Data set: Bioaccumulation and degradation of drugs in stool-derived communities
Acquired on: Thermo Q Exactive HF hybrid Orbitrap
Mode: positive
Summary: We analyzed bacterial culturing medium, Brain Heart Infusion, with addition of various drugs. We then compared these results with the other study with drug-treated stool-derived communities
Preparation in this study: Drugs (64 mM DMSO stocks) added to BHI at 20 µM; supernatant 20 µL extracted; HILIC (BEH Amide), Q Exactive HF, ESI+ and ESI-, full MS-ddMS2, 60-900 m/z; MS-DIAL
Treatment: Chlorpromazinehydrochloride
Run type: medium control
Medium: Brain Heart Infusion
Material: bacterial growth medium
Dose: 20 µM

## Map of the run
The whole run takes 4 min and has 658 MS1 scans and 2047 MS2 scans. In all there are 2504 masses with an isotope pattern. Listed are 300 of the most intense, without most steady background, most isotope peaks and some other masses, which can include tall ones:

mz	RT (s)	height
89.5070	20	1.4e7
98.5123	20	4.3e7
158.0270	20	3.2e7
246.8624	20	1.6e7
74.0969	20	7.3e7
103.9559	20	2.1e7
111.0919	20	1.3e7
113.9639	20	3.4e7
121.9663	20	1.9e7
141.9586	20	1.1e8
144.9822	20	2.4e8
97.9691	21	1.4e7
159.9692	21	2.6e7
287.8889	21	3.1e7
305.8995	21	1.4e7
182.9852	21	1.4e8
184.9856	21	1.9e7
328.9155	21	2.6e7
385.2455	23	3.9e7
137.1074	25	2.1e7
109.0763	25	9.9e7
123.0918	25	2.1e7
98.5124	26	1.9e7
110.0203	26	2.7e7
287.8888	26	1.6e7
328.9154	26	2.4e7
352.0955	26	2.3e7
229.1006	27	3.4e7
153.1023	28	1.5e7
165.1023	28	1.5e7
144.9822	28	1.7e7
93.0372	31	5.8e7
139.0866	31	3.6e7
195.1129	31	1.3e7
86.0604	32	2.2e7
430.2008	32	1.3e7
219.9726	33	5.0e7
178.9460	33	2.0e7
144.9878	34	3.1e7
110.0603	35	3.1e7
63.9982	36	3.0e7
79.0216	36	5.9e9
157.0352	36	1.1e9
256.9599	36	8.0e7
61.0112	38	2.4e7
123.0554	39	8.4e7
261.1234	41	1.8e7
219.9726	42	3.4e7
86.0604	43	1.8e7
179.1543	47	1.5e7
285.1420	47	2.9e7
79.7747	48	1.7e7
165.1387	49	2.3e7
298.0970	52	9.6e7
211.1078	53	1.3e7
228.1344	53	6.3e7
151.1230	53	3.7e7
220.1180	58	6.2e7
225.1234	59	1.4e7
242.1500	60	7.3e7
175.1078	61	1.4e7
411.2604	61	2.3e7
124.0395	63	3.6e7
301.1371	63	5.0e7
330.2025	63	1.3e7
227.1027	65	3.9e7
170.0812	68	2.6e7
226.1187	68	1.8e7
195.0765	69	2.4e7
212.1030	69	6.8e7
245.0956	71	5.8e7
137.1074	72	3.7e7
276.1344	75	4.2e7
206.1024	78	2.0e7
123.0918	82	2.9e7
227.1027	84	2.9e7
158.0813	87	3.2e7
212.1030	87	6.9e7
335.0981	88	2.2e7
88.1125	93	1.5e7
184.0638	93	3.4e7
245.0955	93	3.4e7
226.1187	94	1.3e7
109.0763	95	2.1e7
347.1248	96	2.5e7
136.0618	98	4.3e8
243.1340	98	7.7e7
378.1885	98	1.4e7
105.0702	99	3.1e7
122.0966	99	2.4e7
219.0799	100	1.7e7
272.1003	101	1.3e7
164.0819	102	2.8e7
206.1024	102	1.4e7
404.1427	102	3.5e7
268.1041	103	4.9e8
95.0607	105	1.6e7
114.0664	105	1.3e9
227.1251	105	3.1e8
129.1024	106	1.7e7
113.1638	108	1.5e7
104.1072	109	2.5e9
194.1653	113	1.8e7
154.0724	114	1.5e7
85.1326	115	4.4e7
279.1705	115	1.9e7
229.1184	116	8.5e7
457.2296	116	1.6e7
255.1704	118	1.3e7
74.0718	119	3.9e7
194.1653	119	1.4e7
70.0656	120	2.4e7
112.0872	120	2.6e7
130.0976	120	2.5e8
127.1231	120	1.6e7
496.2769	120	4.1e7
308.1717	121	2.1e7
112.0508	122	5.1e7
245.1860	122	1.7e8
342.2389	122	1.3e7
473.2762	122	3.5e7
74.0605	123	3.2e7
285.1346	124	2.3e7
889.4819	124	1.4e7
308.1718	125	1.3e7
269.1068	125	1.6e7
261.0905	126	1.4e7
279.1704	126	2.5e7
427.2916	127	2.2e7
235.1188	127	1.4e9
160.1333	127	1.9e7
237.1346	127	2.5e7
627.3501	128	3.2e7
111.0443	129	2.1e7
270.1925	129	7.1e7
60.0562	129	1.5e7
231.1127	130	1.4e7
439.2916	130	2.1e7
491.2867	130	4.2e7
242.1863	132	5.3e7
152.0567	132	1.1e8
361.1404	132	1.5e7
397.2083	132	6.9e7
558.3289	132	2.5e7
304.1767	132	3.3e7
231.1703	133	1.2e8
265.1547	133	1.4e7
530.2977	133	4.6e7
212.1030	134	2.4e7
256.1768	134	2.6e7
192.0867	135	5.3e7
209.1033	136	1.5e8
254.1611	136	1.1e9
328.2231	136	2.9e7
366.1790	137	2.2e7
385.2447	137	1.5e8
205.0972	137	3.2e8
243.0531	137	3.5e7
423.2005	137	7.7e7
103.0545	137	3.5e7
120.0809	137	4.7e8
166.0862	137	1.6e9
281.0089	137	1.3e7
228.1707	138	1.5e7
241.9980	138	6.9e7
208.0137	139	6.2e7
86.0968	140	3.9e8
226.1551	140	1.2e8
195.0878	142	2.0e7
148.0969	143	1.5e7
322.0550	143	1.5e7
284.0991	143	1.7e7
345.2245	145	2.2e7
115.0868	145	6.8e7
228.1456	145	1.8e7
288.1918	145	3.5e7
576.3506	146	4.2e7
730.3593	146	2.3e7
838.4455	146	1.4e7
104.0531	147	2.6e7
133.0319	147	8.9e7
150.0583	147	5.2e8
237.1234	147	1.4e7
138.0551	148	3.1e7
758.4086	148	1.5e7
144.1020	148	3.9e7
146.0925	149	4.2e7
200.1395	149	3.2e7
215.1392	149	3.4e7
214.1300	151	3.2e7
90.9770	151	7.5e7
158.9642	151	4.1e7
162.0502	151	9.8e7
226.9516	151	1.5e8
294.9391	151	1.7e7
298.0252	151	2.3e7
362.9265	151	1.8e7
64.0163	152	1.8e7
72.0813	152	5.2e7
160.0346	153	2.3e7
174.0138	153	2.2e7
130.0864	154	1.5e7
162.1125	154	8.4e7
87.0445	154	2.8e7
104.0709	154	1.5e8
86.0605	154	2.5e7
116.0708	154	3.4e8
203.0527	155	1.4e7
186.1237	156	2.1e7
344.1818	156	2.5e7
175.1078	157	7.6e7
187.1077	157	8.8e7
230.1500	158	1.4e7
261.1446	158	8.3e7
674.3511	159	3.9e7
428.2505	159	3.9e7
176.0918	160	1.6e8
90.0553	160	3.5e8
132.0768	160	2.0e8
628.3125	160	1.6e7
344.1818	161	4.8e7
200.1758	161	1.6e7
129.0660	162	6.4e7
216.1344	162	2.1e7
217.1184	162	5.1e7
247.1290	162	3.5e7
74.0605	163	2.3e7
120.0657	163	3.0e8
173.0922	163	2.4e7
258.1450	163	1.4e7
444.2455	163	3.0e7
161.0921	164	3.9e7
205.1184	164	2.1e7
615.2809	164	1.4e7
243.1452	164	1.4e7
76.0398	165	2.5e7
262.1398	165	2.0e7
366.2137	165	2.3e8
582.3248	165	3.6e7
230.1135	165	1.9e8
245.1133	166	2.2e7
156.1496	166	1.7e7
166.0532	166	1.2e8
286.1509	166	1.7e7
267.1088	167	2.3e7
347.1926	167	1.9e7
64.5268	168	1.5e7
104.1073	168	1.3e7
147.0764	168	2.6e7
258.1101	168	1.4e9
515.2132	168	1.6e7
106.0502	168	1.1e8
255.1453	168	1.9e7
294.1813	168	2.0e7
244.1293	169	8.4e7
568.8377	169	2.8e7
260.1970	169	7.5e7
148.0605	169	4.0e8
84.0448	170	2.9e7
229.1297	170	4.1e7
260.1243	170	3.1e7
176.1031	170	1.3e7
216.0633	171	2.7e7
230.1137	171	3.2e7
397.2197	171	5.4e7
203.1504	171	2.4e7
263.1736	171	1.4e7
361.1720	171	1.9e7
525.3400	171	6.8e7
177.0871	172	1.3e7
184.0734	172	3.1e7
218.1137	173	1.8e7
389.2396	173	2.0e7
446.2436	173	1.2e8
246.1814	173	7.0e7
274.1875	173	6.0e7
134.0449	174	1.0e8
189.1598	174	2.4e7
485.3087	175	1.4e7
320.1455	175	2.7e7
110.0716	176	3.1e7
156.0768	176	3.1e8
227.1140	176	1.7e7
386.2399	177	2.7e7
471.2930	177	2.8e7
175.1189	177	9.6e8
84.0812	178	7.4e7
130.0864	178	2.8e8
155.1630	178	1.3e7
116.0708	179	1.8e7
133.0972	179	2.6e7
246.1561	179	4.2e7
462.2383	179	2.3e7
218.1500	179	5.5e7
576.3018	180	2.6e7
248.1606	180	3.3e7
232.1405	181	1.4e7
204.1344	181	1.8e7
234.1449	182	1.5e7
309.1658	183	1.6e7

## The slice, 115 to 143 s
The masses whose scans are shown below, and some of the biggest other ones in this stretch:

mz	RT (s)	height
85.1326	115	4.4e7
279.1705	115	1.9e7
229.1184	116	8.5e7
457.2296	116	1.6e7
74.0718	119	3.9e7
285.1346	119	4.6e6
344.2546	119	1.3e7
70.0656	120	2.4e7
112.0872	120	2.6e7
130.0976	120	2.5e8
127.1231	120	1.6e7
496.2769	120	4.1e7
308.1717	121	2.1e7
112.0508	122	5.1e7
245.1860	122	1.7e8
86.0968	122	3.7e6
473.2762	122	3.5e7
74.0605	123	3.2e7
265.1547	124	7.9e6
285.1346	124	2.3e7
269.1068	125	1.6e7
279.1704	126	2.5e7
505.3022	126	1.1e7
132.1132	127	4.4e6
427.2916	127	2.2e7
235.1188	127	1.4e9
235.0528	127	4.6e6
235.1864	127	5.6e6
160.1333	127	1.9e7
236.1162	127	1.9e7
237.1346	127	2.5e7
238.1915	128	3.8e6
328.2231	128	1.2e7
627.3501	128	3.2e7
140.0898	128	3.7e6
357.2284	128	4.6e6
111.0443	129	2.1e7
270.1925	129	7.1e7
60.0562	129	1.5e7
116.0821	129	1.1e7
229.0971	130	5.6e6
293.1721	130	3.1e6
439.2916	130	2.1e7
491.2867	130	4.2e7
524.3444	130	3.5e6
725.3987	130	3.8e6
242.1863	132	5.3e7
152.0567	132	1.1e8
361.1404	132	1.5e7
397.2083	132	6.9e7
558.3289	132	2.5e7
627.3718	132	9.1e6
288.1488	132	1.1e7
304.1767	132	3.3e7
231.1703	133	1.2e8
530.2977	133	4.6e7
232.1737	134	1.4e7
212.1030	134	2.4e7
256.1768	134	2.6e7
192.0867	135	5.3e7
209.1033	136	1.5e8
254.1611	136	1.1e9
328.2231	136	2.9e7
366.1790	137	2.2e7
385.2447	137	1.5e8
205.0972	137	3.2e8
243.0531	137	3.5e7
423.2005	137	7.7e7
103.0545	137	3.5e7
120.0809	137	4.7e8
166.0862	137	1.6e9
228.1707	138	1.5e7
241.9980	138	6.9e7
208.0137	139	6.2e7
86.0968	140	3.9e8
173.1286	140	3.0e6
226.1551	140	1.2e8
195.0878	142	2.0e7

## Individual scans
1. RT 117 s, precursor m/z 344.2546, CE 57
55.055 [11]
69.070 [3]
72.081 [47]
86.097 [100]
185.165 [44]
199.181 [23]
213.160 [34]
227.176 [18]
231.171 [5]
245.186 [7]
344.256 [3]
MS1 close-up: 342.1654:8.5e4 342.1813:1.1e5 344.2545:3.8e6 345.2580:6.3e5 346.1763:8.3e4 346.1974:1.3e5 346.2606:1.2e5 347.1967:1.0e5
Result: Ion C17H34N3O4+, likely [M+H]+ of C17H33N3O4; structure open. Estimated probability 0.98.
Structure candidates for C17H33N3O4 [M+H]+, most likely first: Val-Ile-Ile, CCC(C)C(NC(=O)C(NC(=O)C(N)C(C)C)C(C)CC)C(=O)O 6%; Val-Ile-Leu, CCC(C)C(NC(=O)C(N)C(C)C)C(=O)NC(CC(C)C)C(=O)O 4%; Val-Leu-Ile, CCC(C)C(NC(=O)C(CC(C)C)NC(=O)C(N)C(C)C)C(=O)O 3%; not listed 87%
Peak formulas, by exact mass: 55.055 C4H7+; 72.081 C4H10N+; 86.097 C5H12N+; 185.165 C10H21N2O+; 199.181 C11H23N2O+; 213.160 C11H21N2O2+; 227.176 C12H23N2O2+; 231.171 C11H23N2O3+; 245.186 C12H25N2O3+ loss of C5H9NO; 344.256 C17H34N3O4+ precursor

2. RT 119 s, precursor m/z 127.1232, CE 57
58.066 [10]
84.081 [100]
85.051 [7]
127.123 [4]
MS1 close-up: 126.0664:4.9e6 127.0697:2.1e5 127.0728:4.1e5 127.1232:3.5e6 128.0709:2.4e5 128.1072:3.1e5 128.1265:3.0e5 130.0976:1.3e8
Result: Ion C7H15N2+, likely [M+H]+ of C7H14N2; structure open. Estimated probability 0.73.
Peak formulas, by exact mass: 58.066 C3H8N+ loss of C4H7N; 84.081 C5H10N+ loss of C2H5N; 127.123 C7H15N2+ precursor

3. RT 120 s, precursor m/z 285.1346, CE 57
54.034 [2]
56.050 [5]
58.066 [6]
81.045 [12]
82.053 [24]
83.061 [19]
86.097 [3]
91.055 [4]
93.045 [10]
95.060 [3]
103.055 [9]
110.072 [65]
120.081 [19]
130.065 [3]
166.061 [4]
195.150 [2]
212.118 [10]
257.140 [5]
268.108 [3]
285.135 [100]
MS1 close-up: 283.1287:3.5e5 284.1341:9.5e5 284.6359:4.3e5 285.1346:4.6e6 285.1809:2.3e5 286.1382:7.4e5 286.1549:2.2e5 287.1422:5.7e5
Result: Tentatively CYCLO(-HIS-PHE), O=C1NC(Cc2cnc[nH]2)C(=O)NC1Cc1ccccc1 or a related isomer (C15H16N4O2, [M+H]+). Estimated probability 0.69.
Peak formulas, by exact mass: 56.050 C3H6N+; 58.066 C3H8N+; 81.045 C4H5N2+; 83.061 C4H7N2+; 86.097 C5H12N+; 91.055 C7H7+; 93.045 C5H5N2+; 95.060 C5H7N2+; 103.055 C8H7+; 110.072 C5H8N3+; 120.081 C8H10N+; 130.065 C9H8N+; 166.061 C7H8N3O2+; 212.118 C13H14N3+ loss of C2H3NO2; 257.140 C14H17N4O+ loss of CO; 268.108 C15H14N3O2+ loss of NH3; 285.135 C15H17N4O2+ precursor

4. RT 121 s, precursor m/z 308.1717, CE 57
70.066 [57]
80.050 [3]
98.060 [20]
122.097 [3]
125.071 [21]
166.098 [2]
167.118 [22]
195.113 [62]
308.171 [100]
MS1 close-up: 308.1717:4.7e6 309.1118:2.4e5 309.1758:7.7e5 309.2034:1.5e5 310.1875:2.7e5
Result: Ion C14H22N5O3+, likely [M+H]+ of C14H21N5O3; structure open. Estimated probability 0.78.
Peak formulas, by exact mass: 70.066 C4H8N+; 80.050 C5H6N+; 98.060 C5H8NO+; 122.097 C8H12N+; 125.071 C6H9N2O+; 167.118 C9H15N2O+; 195.113 C10H15N2O2+; 308.171 C14H22N5O3+ precursor

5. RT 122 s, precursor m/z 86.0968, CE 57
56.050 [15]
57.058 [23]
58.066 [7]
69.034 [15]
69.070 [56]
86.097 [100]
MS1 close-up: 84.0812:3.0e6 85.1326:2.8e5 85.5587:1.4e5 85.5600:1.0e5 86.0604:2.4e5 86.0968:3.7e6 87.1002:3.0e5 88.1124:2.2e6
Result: Ion C5H12N+, likely [M+H]+ of C5H11N; structure open. Estimated probability 0.85.
Structure candidates for C5H11N [M+H]+, most likely first: Piperidine, C1CCNCC1 19%; 3-methylbutan-1-imine, CC(C)CC=N 10%; 2-methylbutan-1-imine, CCC(C)C=N 4%; not listed 67%
Peak formulas, by exact mass: 56.050 C3H6N+ loss of C2H6; 58.066 C3H8N+ loss of C2H4; 69.070 C5H9+ loss of NH3; 86.097 C5H12N+ precursor

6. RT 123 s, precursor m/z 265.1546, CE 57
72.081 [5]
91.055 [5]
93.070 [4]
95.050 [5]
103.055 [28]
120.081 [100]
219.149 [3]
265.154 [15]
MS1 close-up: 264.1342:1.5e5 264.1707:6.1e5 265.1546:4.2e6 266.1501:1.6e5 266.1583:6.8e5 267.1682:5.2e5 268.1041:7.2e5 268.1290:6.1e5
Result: Likely Phenylalanylvaline, CC(C)C(NC(=O)C(N)Cc1ccccc1)C(=O)O or a close isomer (C14H20N2O3, [M+H]+). Estimated probability 0.78.
Peak formulas, by exact mass: 72.081 C4H10N+; 91.055 C7H7+; 95.050 C6H7O+; 103.055 C8H7+; 120.081 C8H10N+; 265.154 C14H21N2O3+ precursor

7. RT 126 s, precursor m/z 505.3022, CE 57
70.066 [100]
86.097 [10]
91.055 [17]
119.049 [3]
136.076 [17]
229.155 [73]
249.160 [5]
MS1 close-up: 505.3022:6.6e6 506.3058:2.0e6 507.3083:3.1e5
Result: Tentatively CCC(C)C(NC(=O)C1CCCN1C(=O)C(NC(=O)C(N)Cc1ccc(O)cc1)C(C)CC)C(=O)O or a related isomer (C26H40N4O6, [M+H]+). Estimated probability 0.53.
Peak formulas, by exact mass: 70.066 C4H8N+; 86.097 C5H12N+; 91.055 C7H7+; 136.076 C8H10NO+; 229.155 C11H21N2O3+; 249.160 C14H21N2O2+

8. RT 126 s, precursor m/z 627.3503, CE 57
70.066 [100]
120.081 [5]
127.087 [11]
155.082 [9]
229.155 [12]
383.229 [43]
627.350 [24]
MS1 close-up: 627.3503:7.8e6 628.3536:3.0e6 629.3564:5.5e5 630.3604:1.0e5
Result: Likely Isoleucine, L-prolyl-phenylalanyl-prolylglycyl-prolyl-, CCC(C)C(NC(=O)C1CCCN1C(=O)CNC(=O)C1CCCN1C(=O)C(Cc1ccccc1)NC(=O)C1CCCN1)C(=O)O or a close isomer (C32H46N6O7, [M+H]+). Estimated probability 0.73.
Peak formulas, by exact mass: 70.066 C4H8N+; 120.081 C8H10N+; 127.087 C6H11N2O+; 155.082 C7H11N2O2+; 229.155 C11H21N2O3+; 383.229 C18H31N4O5+; 627.350 C32H47N6O7+ precursor

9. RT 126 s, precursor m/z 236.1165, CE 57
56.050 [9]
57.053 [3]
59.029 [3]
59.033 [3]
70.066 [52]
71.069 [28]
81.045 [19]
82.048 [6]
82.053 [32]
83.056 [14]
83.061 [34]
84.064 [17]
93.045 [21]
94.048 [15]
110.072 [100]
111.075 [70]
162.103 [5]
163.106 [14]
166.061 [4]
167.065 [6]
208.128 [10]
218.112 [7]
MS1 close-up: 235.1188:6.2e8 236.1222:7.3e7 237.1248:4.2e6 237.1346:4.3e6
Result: By mass alone: 110.072 C5H8N3+, 93.045 C5H5N2+, 83.061 C4H7N2+, 81.045 C4H5N2+, 70.066 C4H8N+, 56.050 C3H6N+. Formula: undetermined. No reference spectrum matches. The spectrum may be mixed.

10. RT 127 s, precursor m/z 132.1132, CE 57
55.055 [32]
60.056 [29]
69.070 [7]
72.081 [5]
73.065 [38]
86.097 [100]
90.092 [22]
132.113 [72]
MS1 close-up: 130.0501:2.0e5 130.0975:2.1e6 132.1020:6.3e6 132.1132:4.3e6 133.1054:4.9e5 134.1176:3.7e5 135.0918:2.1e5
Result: Ion C5H14N3O+, likely [M+H]+ of C5H13N3O; structure open. Estimated probability 0.95. The spectrum may be mixed.
Structure candidates for C5H13N3O [M+H]+, most likely first: 4-Guanidino-1-butanol, N=C(N)NCCCCO 22%; not listed 78%
Peak formulas, by exact mass: 55.055 C4H7+ loss of CH7N3O; 72.081 C4H10N+ loss of CH4N2O; 73.065 C4H9O+ loss of CH5N3; 90.092 C4H12NO+ loss of CH2N2; 132.113 C5H14N3O+ precursor

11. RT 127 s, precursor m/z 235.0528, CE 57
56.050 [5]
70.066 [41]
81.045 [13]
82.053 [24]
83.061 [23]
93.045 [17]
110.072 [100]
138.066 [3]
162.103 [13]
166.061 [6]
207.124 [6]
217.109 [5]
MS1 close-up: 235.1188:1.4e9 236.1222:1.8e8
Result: By mass alone: 93.045 C5H5N2+, 83.061 C4H7N2+, 81.045 C4H5N2+, 70.066 C4H8N+, 56.050 C3H6N+. Formula: undetermined. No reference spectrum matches. The spectrum may be mixed.

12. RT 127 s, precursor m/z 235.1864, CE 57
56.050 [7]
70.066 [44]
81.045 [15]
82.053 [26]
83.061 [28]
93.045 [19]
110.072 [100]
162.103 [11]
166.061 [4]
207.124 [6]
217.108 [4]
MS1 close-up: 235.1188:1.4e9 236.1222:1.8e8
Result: Formula: undetermined. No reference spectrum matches. The spectrum may be mixed.

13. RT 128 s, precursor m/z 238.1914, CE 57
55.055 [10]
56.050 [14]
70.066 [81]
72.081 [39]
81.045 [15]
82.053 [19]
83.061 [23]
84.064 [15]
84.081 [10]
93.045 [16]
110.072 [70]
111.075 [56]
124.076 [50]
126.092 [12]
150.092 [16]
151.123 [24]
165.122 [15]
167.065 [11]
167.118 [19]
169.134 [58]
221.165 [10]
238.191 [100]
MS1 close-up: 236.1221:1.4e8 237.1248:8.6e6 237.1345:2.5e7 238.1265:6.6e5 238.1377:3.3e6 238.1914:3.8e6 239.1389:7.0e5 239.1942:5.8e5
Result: Formula candidates: C13H24N3O+, score 0.94. The first would be C13H23N3O as [M+H]+. Under C13H24N3O+: fragments: 221.165 C13H21N2O+, 169.134 C9H17N2O+, 167.118 C9H15N2O+, 151.123 C9H15N2+, 150.092 C9H12NO+, 126.092 C7H12NO+, 124.076 C7H10NO+, 110.072 C5H8N3+, 93.045 C5H5N2+, 84.081 C5H10N+, 83.061 C4H7N2+, 81.045 C4H5N2+, 72.081 C4H10N+, 70.066 C4H8N+, 56.050 C3H6N+, 55.055 C4H7+. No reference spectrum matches. The spectrum may be mixed.

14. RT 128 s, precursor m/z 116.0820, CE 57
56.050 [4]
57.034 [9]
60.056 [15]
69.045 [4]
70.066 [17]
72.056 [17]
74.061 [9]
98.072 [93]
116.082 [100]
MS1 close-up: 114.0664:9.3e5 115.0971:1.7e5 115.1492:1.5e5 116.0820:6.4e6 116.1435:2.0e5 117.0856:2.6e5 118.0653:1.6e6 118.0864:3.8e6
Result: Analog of 3-Guanidinopropionic acid (N=C(N)NCCC(=O)O); mass difference -15.9949, -O. (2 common, 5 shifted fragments) That gives C4H9N3O ([M+H]+). The formula is firmer than the structure.
Peak formulas, by exact mass: 56.050 C3H6N+ loss of CH4N2O; 57.034 C3H5O+ loss of CH5N3; 74.061 C3H8NO+ loss of CH2N2; 98.072 C4H8N3+ loss of H2O; 116.082 C4H10N3O+ precursor

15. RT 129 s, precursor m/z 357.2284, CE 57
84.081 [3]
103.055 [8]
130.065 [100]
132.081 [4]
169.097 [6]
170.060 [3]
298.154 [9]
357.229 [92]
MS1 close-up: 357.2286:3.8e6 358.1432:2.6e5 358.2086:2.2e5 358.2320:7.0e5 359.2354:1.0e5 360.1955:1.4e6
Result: Tentative composition C20H29N4O2+. Estimated probability 0.69.
Peak formulas, by exact mass: 103.055 C8H7+; 130.065 C9H8N+; 169.097 C8H13N2O2+; 357.229 C20H29N4O2+ precursor

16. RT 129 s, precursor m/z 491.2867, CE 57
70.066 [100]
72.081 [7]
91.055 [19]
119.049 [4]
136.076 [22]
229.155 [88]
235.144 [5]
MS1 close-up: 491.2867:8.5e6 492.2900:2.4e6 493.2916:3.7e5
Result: Tentative composition C25H39N4O6+. Estimated probability 0.89.
Peak formulas, by exact mass: 70.066 C4H8N+; 72.081 C4H10N+; 91.055 C7H7+; 136.076 C8H10NO+; 229.155 C11H21N2O3+; 235.144 C13H19N2O2+

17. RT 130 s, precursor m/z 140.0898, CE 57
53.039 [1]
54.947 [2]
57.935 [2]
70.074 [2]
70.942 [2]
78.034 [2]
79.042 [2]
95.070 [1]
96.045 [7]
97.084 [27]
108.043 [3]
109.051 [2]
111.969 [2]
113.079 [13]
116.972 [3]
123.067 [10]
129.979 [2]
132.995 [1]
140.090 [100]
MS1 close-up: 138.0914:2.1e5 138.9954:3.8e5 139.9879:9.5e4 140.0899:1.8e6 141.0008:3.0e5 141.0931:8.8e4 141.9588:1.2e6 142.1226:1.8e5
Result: Tentative composition C7H11N2O+. What was isolated is the M+1 isotope of that ion.

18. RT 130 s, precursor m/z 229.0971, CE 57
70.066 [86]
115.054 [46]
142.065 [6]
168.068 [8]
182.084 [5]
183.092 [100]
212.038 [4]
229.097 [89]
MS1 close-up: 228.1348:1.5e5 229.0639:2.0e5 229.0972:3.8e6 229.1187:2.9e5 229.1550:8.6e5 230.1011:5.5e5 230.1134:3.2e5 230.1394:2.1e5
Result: Ion C13H13N2O2+, likely [M+H]+ of C13H12N2O2; structure open. Estimated probability 0.86.
Structure candidates for C13H12N2O2 [M+H]+, most likely first: CC1=NC(C(=O)O)Cc2c1[nH]c1ccccc21 31%; not listed 69%
Peak formulas, by exact mass: 70.066 C4H8N+; 115.054 C9H7+; 142.065 C10H8N+ loss of C3H5NO2; 183.092 C12H11N2+ loss of CH2O2; 229.097 C13H13N2O2+ precursor

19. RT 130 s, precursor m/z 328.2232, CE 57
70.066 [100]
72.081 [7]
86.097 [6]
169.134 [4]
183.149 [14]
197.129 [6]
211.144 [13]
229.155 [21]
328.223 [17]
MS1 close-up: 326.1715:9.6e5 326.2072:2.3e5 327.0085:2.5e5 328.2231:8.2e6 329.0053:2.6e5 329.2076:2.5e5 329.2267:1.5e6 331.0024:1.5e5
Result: Tentatively Diprotin B, CC(C)CC(NC(=O)C1CCCN1C(=O)C(N)C(C)C)C(=O)O or a related isomer (C16H29N3O4, [M+H]+). Estimated probability 0.52.
Structure candidates for C16H29N3O4 [M+H]+, most likely first: Diprotin B, CC(C)CC(NC(=O)C1CCCN1C(=O)C(N)C(C)C)C(=O)O 30%; CCC(C)C(NC(=O)C1CCCN1C(=O)C(N)C(C)C)C(=O)O 11%; not listed 59%
Peak formulas, by exact mass: 70.066 C4H8N+; 72.081 C4H10N+; 86.097 C5H12N+; 183.149 C10H19N2O+; 197.129 C10H17N2O2+; 211.144 C11H19N2O2+; 229.155 C11H21N2O3+ loss of C5H9NO; 328.223 C16H30N3O4+ precursor

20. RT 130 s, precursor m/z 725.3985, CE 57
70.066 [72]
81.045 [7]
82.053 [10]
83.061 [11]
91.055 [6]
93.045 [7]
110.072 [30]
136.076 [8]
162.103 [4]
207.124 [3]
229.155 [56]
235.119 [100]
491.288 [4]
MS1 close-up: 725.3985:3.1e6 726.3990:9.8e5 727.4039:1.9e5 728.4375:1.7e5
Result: Ion C36H53N8O8+, likely [M+H]+ of C36H52N8O8; structure open. Estimated probability 0.86.
Peak formulas, by exact mass: 70.066 C4H8N+; 81.045 C4H5N2+; 83.061 C4H7N2+; 91.055 C7H7+; 93.045 C5H5N2+; 110.072 C5H8N3+; 136.076 C8H10NO+; 162.103 C9H12N3+; 229.155 C11H21N2O3+

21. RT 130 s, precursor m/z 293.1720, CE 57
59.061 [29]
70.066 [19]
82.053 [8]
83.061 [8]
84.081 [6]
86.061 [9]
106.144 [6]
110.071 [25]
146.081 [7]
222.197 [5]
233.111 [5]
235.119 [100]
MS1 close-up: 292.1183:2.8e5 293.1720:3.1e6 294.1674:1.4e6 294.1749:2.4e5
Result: By mass alone: 146.081 C6H12NO3+, 110.071 C5H8N3+, 86.061 C4H8NO+, 84.081 C5H10N+, 83.061 C4H7N2+, 70.066 C4H8N+, 59.061 C2H7N2+. Formula: undetermined. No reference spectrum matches.

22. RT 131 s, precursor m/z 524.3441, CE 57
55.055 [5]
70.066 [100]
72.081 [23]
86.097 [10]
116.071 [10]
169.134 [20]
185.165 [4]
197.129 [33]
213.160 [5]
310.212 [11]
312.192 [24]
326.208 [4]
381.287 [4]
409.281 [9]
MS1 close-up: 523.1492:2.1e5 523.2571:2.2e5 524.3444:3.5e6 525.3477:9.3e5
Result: Tentatively CC(C)CC(NC(=O)C(N)C(C)C)C(=O)N1CCCC1C(=O)NC(C(=O)N1CCCC1C(=O)O)C(C)C or a related isomer (C26H45N5O6, [M+H]+). Estimated probability 0.60. Likely class: Polypeptides.
Peak formulas, by exact mass: 55.055 C4H7+; 70.066 C4H8N+; 72.081 C4H10N+; 86.097 C5H12N+; 116.071 C5H10NO2+; 169.134 C9H17N2O+; 197.129 C10H17N2O2+; 213.160 C11H21N2O2+; 310.212 C16H28N3O3+; 312.192 C15H26N3O4+

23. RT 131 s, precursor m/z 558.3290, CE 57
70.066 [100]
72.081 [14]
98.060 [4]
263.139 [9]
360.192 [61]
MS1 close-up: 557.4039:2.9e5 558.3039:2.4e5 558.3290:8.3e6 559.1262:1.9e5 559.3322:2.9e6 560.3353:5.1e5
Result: Likely CC(C)C(N)C(=O)NC(C(=O)N1CCCC1C(=O)N1CCCC1C(=O)NC(Cc1ccccc1)C(=O)O)C(C)C or a close isomer (C29H43N5O6, [M+H]+). Estimated probability 0.78.
Peak formulas, by exact mass: 70.066 C4H8N+; 72.081 C4H10N+; 98.060 C5H8NO+; 263.139 C14H19N2O3+; 360.192 C19H26N3O4+

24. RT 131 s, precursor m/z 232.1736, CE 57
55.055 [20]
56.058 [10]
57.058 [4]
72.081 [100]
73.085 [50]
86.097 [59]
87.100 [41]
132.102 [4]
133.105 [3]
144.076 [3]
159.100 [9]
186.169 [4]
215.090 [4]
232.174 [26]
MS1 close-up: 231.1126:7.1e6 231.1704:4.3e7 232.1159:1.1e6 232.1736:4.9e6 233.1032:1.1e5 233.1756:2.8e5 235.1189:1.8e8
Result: Tentatively H-Ile-Val-OH, CCC(C)C(N)C(=O)NC(C(=O)O)C(C)C or a related isomer (C11H22N2O3, [M+H]+). What was isolated is the M+1 isotope of that ion. Estimated probability 0.54.

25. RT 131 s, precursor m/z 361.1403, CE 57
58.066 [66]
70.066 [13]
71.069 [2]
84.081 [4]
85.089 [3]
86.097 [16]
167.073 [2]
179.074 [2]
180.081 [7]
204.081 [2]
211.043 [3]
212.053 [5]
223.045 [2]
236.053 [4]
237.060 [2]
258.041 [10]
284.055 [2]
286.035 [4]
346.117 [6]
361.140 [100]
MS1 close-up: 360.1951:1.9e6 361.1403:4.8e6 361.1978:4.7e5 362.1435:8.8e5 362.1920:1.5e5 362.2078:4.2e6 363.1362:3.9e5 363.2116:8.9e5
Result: Formula candidates: C19H25N2OS2+, score 0.61; C18H21N2O6+, score 0.11. The first would be C19H24N2OS2 as [M+H]+. Under C19H25N2OS2+: assigned ions: 258.041 C14H12NS2+, 212.053 C13H10NS+, 180.081 C13H10N+, 86.097 C5H12N+, 84.081 C5H10N+, 70.066 C4H8N+, 58.066 C3H8N+. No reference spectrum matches.

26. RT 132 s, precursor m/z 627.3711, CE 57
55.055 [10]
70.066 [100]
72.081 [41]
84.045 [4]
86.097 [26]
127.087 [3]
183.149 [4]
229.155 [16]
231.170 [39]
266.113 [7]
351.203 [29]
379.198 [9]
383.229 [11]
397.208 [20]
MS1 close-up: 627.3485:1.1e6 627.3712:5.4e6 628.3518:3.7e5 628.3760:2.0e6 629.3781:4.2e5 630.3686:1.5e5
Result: Tentative composition C29H51N6O9+. This spectrum alone may not be enough to confirm it. Estimated probability 0.78.
Structure candidates for C29H50N6O9 [M+H]+, most likely first: CCC(C)C(NC(=O)C1CCCN1C(=O)C(N)C(C)C)C(=O)NC(C(=O)N1CCCC1C(=O)NC(C(=O)O)C(C)O)C(C)O 21%; CC(C)CC(NC(=O)C1CCCN1C(=O)C(N)C(C)C)C(=O)NC(C(=O)N1CCCC1C(=O)NC(C(=O)O)C(C)O)C(C)O (in silico) 3%; not listed 76%
Peak formulas, by exact mass: 55.055 C4H7+; 70.066 C4H8N+; 72.081 C4H10N+; 86.097 C5H12N+; 183.149 C10H19N2O+; 229.155 C11H21N2O3+; 231.170 C11H23N2O3+; 266.113 C12H16N3O4+; 351.203 C16H31O8+; 379.198 C17H31O9+; 383.229 C17H35O9+; 397.208 C18H29N4O6+

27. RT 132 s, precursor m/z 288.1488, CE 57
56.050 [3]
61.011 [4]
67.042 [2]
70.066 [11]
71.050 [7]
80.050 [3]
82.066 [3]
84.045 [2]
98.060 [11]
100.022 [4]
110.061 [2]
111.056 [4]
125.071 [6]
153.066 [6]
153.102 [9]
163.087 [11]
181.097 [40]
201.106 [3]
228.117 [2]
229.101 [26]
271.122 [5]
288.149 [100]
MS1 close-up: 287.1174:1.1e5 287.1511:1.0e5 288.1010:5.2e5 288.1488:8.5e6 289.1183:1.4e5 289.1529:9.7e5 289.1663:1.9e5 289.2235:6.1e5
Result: Ion C11H22N5O2S+, likely [M+H]+ of C11H21N5O2S; structure open. Estimated probability 0.85.
Structure candidates for C11H21N5O2S [M+H]+, most likely first: CSCCC1NC(=O)C(CCCNC(=N)N)NC1=O (in silico) 18%; not listed 82%
Peak formulas, by exact mass: 56.050 C3H6N+; 61.011 C2H5S+; 70.066 C4H8N+; 71.050 C4H7O+; 80.050 C5H6N+; 82.066 C5H8N+; 84.045 C4H6NO+; 98.060 C5H8NO+; 100.022 C4H6NS+; 110.061 C6H8NO+; 111.056 C5H7N2O+; 125.071 C6H9N2O+; 153.066 C7H9N2O2+; 153.102 C8H13N2O+; 163.087 C9H11N2O+; 181.097 C9H13N2O2+; 201.106 C9H17N2OS+ loss of C2H5N3O; 228.117 C10H18N3OS+ loss of CH4N2O; 229.101 C10H17N2O2S+ loss of CH5N3; 288.149 C11H22N5O2S+ precursor

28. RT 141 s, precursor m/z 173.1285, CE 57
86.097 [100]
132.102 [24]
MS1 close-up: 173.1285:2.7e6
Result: Ion formula C8H17N2O2+; adduct and structure open. Possibly formed in the source. Estimated probability 1.00.
Peak formulas, by exact mass: 86.097 C5H12N+ loss of C3H5NO2; 132.102 C6H14NO2+ loss of C2H3N

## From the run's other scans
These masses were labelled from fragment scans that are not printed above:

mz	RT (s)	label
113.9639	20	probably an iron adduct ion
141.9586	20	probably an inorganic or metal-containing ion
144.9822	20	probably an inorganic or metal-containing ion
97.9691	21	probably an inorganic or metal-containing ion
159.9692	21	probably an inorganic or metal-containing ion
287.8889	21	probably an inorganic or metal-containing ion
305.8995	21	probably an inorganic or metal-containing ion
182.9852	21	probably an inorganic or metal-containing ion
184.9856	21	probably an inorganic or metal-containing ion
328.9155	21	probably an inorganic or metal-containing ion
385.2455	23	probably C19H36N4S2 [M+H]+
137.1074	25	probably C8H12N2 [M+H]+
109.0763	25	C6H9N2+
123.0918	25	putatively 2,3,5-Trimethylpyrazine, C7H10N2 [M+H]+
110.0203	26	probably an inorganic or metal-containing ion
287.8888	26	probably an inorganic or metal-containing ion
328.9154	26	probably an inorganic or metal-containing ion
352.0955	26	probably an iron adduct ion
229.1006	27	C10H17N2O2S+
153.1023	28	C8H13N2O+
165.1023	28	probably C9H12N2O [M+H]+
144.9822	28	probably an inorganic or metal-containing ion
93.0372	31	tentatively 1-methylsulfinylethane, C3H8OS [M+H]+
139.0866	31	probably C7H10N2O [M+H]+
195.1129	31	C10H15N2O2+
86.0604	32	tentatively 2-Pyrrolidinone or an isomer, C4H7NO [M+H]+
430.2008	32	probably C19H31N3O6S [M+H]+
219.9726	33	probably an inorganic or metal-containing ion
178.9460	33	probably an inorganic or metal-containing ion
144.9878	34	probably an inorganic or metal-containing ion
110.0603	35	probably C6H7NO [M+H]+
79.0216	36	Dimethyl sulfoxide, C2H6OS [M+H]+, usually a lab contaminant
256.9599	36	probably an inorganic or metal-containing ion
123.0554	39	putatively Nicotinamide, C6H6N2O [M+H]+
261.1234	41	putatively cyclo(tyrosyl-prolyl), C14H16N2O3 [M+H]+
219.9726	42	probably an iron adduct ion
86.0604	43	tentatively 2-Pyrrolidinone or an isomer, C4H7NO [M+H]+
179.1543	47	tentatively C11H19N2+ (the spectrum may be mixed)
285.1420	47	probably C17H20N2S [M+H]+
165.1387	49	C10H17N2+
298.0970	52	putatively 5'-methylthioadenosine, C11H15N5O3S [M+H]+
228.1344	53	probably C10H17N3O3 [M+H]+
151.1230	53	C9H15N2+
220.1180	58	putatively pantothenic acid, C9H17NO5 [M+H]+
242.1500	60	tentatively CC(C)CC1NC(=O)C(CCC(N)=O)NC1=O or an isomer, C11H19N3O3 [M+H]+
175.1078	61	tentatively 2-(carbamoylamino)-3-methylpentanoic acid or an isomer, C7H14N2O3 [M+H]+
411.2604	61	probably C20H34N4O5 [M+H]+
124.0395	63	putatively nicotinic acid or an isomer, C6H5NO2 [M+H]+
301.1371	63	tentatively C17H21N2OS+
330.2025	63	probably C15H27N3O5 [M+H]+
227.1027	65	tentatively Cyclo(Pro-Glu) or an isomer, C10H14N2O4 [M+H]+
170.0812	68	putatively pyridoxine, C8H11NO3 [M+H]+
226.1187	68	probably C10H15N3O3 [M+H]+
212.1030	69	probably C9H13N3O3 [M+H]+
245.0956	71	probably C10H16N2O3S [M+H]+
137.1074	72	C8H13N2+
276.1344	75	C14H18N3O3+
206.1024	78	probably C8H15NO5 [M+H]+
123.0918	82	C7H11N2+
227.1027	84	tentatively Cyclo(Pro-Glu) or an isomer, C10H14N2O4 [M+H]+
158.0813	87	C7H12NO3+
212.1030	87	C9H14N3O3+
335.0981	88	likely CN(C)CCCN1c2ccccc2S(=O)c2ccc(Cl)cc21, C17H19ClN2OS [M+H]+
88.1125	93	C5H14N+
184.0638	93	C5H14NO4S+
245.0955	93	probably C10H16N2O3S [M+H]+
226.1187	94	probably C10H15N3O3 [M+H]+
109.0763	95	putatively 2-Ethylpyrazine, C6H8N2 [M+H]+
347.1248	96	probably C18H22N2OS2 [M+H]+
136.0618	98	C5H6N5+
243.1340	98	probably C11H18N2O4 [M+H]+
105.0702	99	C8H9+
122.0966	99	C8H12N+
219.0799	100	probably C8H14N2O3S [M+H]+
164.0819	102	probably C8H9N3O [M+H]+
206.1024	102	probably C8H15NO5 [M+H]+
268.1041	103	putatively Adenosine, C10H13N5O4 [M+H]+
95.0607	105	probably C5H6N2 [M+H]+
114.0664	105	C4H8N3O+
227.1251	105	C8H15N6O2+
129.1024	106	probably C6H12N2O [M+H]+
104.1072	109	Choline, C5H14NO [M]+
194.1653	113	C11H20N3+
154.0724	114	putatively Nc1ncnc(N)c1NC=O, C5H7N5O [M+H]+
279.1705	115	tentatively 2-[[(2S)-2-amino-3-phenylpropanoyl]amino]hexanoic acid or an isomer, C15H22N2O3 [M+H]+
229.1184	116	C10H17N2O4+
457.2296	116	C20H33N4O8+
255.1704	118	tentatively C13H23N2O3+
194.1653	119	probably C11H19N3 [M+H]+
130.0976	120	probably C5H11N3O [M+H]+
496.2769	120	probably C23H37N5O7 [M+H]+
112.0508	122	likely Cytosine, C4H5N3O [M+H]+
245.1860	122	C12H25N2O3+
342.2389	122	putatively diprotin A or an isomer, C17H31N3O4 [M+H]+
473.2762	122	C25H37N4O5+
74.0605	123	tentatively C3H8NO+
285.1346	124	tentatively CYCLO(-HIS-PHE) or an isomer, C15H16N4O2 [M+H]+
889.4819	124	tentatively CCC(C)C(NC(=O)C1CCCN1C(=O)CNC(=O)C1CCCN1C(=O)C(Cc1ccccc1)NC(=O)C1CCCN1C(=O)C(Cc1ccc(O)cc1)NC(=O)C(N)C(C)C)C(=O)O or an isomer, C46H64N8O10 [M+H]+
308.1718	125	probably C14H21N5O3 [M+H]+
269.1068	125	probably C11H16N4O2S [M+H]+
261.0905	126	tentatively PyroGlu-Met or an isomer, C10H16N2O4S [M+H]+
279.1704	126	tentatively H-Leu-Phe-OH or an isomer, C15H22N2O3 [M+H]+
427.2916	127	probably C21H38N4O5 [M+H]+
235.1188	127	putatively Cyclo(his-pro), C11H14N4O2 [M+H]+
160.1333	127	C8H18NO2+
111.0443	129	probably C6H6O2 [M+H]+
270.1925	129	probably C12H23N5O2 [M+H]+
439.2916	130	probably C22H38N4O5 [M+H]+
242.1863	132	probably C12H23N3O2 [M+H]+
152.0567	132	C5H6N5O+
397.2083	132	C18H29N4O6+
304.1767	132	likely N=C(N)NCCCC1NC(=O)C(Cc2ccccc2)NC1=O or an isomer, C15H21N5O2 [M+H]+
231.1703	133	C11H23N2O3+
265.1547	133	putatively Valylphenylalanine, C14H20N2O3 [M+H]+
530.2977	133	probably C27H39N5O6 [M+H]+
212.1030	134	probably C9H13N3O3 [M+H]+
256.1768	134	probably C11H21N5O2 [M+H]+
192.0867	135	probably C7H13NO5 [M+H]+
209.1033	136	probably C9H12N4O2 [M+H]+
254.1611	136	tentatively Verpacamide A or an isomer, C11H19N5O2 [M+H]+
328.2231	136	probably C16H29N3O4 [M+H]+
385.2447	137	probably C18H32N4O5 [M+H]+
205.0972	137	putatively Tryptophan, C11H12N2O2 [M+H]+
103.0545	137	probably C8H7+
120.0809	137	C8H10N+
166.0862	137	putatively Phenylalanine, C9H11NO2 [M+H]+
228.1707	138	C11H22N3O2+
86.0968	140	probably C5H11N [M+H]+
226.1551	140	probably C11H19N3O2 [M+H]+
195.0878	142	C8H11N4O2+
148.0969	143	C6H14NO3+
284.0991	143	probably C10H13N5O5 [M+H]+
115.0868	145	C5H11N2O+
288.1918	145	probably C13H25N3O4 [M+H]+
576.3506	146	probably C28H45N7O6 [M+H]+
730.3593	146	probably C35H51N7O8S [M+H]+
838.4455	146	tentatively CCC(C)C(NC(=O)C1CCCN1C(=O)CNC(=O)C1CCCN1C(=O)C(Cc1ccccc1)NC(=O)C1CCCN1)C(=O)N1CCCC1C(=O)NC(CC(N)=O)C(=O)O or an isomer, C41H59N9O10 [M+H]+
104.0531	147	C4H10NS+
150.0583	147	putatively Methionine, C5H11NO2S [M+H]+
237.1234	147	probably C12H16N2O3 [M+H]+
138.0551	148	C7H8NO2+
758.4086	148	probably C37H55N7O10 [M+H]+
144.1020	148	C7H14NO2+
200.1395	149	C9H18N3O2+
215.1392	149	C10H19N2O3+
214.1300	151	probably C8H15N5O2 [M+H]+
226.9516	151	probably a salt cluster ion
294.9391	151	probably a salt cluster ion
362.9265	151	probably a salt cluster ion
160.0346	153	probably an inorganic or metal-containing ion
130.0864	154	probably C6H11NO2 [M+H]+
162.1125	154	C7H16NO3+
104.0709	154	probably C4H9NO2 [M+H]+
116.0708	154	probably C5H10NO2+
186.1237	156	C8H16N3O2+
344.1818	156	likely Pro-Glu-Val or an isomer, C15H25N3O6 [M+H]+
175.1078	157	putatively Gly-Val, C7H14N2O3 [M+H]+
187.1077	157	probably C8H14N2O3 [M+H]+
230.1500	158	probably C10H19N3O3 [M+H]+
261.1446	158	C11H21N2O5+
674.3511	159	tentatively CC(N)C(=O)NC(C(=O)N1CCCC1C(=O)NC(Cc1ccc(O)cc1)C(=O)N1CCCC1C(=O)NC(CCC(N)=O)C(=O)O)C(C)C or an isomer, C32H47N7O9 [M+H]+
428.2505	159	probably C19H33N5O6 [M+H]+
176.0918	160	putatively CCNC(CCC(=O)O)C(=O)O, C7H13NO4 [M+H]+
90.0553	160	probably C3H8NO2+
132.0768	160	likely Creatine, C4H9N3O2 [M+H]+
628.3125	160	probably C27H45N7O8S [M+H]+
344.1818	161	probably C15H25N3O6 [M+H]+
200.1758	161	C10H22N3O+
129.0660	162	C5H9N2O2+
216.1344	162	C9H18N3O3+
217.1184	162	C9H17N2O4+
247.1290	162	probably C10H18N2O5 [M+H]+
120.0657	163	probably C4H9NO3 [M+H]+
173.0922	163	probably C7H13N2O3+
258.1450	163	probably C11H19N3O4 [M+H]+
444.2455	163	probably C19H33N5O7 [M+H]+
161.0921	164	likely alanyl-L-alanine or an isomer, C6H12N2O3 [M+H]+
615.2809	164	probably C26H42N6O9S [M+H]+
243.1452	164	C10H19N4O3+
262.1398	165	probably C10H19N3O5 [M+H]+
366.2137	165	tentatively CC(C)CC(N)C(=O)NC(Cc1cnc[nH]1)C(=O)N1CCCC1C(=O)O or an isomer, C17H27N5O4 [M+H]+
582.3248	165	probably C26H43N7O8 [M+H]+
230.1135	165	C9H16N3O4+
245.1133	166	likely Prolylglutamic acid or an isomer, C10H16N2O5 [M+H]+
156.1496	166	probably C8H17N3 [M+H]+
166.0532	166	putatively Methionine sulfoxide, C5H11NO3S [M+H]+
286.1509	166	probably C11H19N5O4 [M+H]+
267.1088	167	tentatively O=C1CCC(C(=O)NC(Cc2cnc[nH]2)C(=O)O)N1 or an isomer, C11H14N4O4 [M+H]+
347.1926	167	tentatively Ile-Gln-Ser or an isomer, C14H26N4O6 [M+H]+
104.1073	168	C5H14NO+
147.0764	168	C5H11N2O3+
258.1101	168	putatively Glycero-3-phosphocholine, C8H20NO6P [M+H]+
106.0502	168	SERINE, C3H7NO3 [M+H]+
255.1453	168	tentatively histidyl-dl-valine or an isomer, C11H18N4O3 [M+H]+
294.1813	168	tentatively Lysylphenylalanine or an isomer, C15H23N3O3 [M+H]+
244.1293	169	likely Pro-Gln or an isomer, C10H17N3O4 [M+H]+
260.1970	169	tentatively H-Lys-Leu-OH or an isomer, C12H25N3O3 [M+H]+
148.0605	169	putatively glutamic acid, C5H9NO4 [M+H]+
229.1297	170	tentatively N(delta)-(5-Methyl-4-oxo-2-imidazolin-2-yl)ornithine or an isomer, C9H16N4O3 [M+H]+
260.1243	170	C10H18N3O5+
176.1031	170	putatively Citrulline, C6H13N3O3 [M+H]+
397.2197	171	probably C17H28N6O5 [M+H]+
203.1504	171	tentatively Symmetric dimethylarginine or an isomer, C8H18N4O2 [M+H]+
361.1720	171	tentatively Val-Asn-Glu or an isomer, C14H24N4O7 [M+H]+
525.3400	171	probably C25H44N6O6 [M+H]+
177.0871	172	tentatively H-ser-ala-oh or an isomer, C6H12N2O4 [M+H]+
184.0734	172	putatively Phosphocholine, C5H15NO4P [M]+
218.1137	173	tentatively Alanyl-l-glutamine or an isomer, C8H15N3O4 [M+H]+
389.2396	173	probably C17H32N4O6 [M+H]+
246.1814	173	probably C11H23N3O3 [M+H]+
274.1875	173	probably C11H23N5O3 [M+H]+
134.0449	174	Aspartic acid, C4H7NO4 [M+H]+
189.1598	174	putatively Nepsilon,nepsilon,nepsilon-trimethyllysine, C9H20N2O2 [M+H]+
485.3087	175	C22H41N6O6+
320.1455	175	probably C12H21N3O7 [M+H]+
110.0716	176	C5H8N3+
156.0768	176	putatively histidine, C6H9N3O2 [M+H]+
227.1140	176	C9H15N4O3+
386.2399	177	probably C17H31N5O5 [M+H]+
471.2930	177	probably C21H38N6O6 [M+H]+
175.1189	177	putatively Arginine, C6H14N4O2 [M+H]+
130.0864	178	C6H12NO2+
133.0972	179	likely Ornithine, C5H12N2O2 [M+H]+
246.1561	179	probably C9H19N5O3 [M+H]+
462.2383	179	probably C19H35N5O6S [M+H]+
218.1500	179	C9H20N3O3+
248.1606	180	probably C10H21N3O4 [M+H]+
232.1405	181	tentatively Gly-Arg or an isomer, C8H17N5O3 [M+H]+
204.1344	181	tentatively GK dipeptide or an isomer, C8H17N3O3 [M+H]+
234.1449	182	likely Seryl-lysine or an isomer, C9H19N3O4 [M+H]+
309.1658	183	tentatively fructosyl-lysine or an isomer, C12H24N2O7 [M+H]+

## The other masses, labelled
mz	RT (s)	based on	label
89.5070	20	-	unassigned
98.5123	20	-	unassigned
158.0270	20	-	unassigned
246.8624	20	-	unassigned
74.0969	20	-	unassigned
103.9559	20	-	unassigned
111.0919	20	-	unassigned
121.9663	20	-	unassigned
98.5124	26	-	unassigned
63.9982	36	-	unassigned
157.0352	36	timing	probably [2M+H]+ of the molecule that gives 79.0216 (Dimethyl sulfoxide), usually a lab contaminant
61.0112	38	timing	probably [M+H-H2O]+ of the molecule that gives 79.0216 (Dimethyl sulfoxide), usually a lab contaminant
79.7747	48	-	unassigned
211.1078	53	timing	probably [M+H-NH3]+ of the molecule that gives 228.1344 (C10H17N3O3)
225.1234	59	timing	probably [M+H-NH3]+ of the molecule that gives 242.1500 (tentatively CC(C)CC1NC(=O)C(CCC(N)=O)NC1=O or an isomer)
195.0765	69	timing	probably [M+H-NH3]+ of the molecule that gives 212.1030 (C9H13N3O3)
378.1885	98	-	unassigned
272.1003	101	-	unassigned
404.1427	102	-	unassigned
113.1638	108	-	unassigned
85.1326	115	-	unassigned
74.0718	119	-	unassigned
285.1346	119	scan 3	tentatively CYCLO(-HIS-PHE) or an isomer, C15H16N4O2 [M+H]+
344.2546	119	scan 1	probably C17H33N3O4 [M+H]+
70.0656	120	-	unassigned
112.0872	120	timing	probably [M+H-H2O]+ of the molecule that gives 130.0976 (C5H11N3O)
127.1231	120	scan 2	probably C7H14N2 [M+H]+
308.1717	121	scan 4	probably C14H21N5O3 [M+H]+
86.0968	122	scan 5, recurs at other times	probably C5H11N [M+H]+ (perhaps background, or a peak's tail)
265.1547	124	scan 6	likely Phenylalanylvaline or an isomer, C14H20N2O3 [M+H]+
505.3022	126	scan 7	tentatively CCC(C)C(NC(=O)C1CCCN1C(=O)C(NC(=O)C(N)Cc1ccc(O)cc1)C(C)CC)C(=O)O or an isomer, C26H40N4O6 [M+H]+
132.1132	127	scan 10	probably C5H13N3O [M+H]+ (the spectrum may be mixed)
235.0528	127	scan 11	unassigned
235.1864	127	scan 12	unassigned
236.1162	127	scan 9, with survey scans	probably an isotope peak of 235.1188
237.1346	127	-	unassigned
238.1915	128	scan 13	unassigned
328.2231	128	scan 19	tentatively Diprotin B or an isomer, C16H29N3O4 [M+H]+
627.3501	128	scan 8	likely Isoleucine, L-prolyl-phenylalanyl-prolylglycyl-prolyl- or an isomer, C32H46N6O7 [M+H]+
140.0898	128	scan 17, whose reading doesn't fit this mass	unassigned
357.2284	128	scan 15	tentatively C20H29N4O2+
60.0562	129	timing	probably an in-source fragment of the molecule that gives 116.0821 (C4H9N3O)
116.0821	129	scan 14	probably C4H9N3O [M+H]+
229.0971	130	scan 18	probably C13H12N2O2 [M+H]+
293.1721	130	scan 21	unassigned
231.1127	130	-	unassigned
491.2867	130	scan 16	tentatively C25H39N4O6+
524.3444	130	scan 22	tentatively CC(C)CC(NC(=O)C(N)C(C)C)C(=O)N1CCCC1C(=O)NC(C(=O)N1CCCC1C(=O)O)C(C)C or an isomer, C26H45N5O6 [M+H]+
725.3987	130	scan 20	probably C36H52N8O8 [M+H]+
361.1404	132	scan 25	unassigned
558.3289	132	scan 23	likely CC(C)C(N)C(=O)NC(C(=O)N1CCCC1C(=O)N1CCCC1C(=O)NC(Cc1ccccc1)C(=O)O)C(C)C or an isomer, C29H43N5O6 [M+H]+
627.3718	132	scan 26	tentatively C29H51N6O9+
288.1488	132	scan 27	probably C11H21N5O2S [M+H]+
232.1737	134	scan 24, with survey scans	probably an isotope peak of 231.1703
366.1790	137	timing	probably [M+K]+ of the molecule that gives 328.2231 (C16H29N3O4)
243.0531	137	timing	probably [M+K]+ of the molecule that gives 205.0972 (putatively Tryptophan)
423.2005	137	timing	probably [M+K]+ of the molecule that gives 385.2447 (C18H32N4O5)
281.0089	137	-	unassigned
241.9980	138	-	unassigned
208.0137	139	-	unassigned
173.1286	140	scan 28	C8H17N2O2+
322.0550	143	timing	probably [M+K]+ of the molecule that gives 284.0991 (C10H13N5O5)
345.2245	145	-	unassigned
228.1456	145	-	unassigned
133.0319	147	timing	probably [M+H-NH3]+ of the molecule that gives 150.0583 (putatively Methionine)
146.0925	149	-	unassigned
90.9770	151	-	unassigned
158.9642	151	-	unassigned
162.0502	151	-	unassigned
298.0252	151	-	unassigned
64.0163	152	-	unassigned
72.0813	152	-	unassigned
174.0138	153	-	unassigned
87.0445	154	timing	probably [M+H-NH3]+ of the molecule that gives 104.0709 (C4H9NO2)
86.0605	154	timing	probably [M+H-H2O]+ of the molecule that gives 104.0709 (C4H9NO2)
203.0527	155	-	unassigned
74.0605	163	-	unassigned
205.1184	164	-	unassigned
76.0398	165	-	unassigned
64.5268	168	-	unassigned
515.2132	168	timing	probably [2M+H]+ of the molecule that gives 258.1101 (putatively Glycero-3-phosphocholine)
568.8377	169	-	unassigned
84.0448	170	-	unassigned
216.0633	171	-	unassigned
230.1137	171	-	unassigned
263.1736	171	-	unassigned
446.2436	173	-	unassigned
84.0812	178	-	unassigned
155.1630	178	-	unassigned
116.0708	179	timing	probably [M+H-NH3]+ of the molecule that gives 133.0972 (likely Ornithine)
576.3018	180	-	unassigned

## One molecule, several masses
- At 36 s, 3 masses probably come from one molecule, Dimethyl sulfoxide (C2H6OS), usually a lab contaminant: 79.0216 [M+H]+, 61.0112 [M+H-H2O]+ and 157.0352 [2M+H]+.
- At 53 s, 2 masses probably come from one molecule, C10H17N3O3: 228.1344 [M+H]+ and 211.1078 [M+H-NH3]+.
- At 60 s, 2 masses probably come from one molecule, tentatively CC(C)CC1NC(=O)C(CCC(N)=O)NC1=O or an isomer (C11H19N3O3): 242.1500 [M+H]+ and 225.1234 [M+H-NH3]+.
- At 69 s, 2 masses probably come from one molecule, C9H13N3O3: 212.1030 [M+H]+ and 195.0765 [M+H-NH3]+.
- At 120 s, 2 masses probably come from one molecule, C5H11N3O: 130.0976 [M+H]+ and 112.0872 [M+H-H2O]+.
- At 129 s, 2 masses probably come from one molecule, C4H9N3O: 116.0821 [M+H]+ and 60.0562 fragment.
- At 136 s, 2 masses probably come from one molecule, C16H29N3O4: 328.2231 [M+H]+ and 366.1790 [M+K]+.
- At 137 s, 2 masses probably come from one molecule, C18H32N4O5: 385.2447 [M+H]+ and 423.2005 [M+K]+.
- At 137 s, 2 masses probably come from one molecule, putatively Tryptophan (C11H12N2O2): 205.0972 [M+H]+ and 243.0531 [M+K]+.
- At 143 s, 2 masses probably come from one molecule, C10H13N5O5: 284.0991 [M+H]+ and 322.0550 [M+K]+.
- At 147 s, 2 masses probably come from one molecule, putatively Methionine (C5H11NO2S): 150.0583 [M+H]+ and 133.0319 [M+H-NH3]+.
- At 154 s, 3 masses probably come from one molecule, C4H9NO2: 104.0709 [M+H]+, 86.0605 [M+H-H2O]+ and 87.0445 [M+H-NH3]+.
- At 168 s, 2 masses probably come from one molecule, putatively Glycero-3-phosphocholine (C8H20NO6P): 258.1101 [M+H]+ and 515.2132 [2M+H]+.
- At 179 s, 2 masses probably come from one molecule, likely Ornithine (C5H12N2O2): 133.0972 [M+H]+ and 116.0708 [M+H-NH3]+.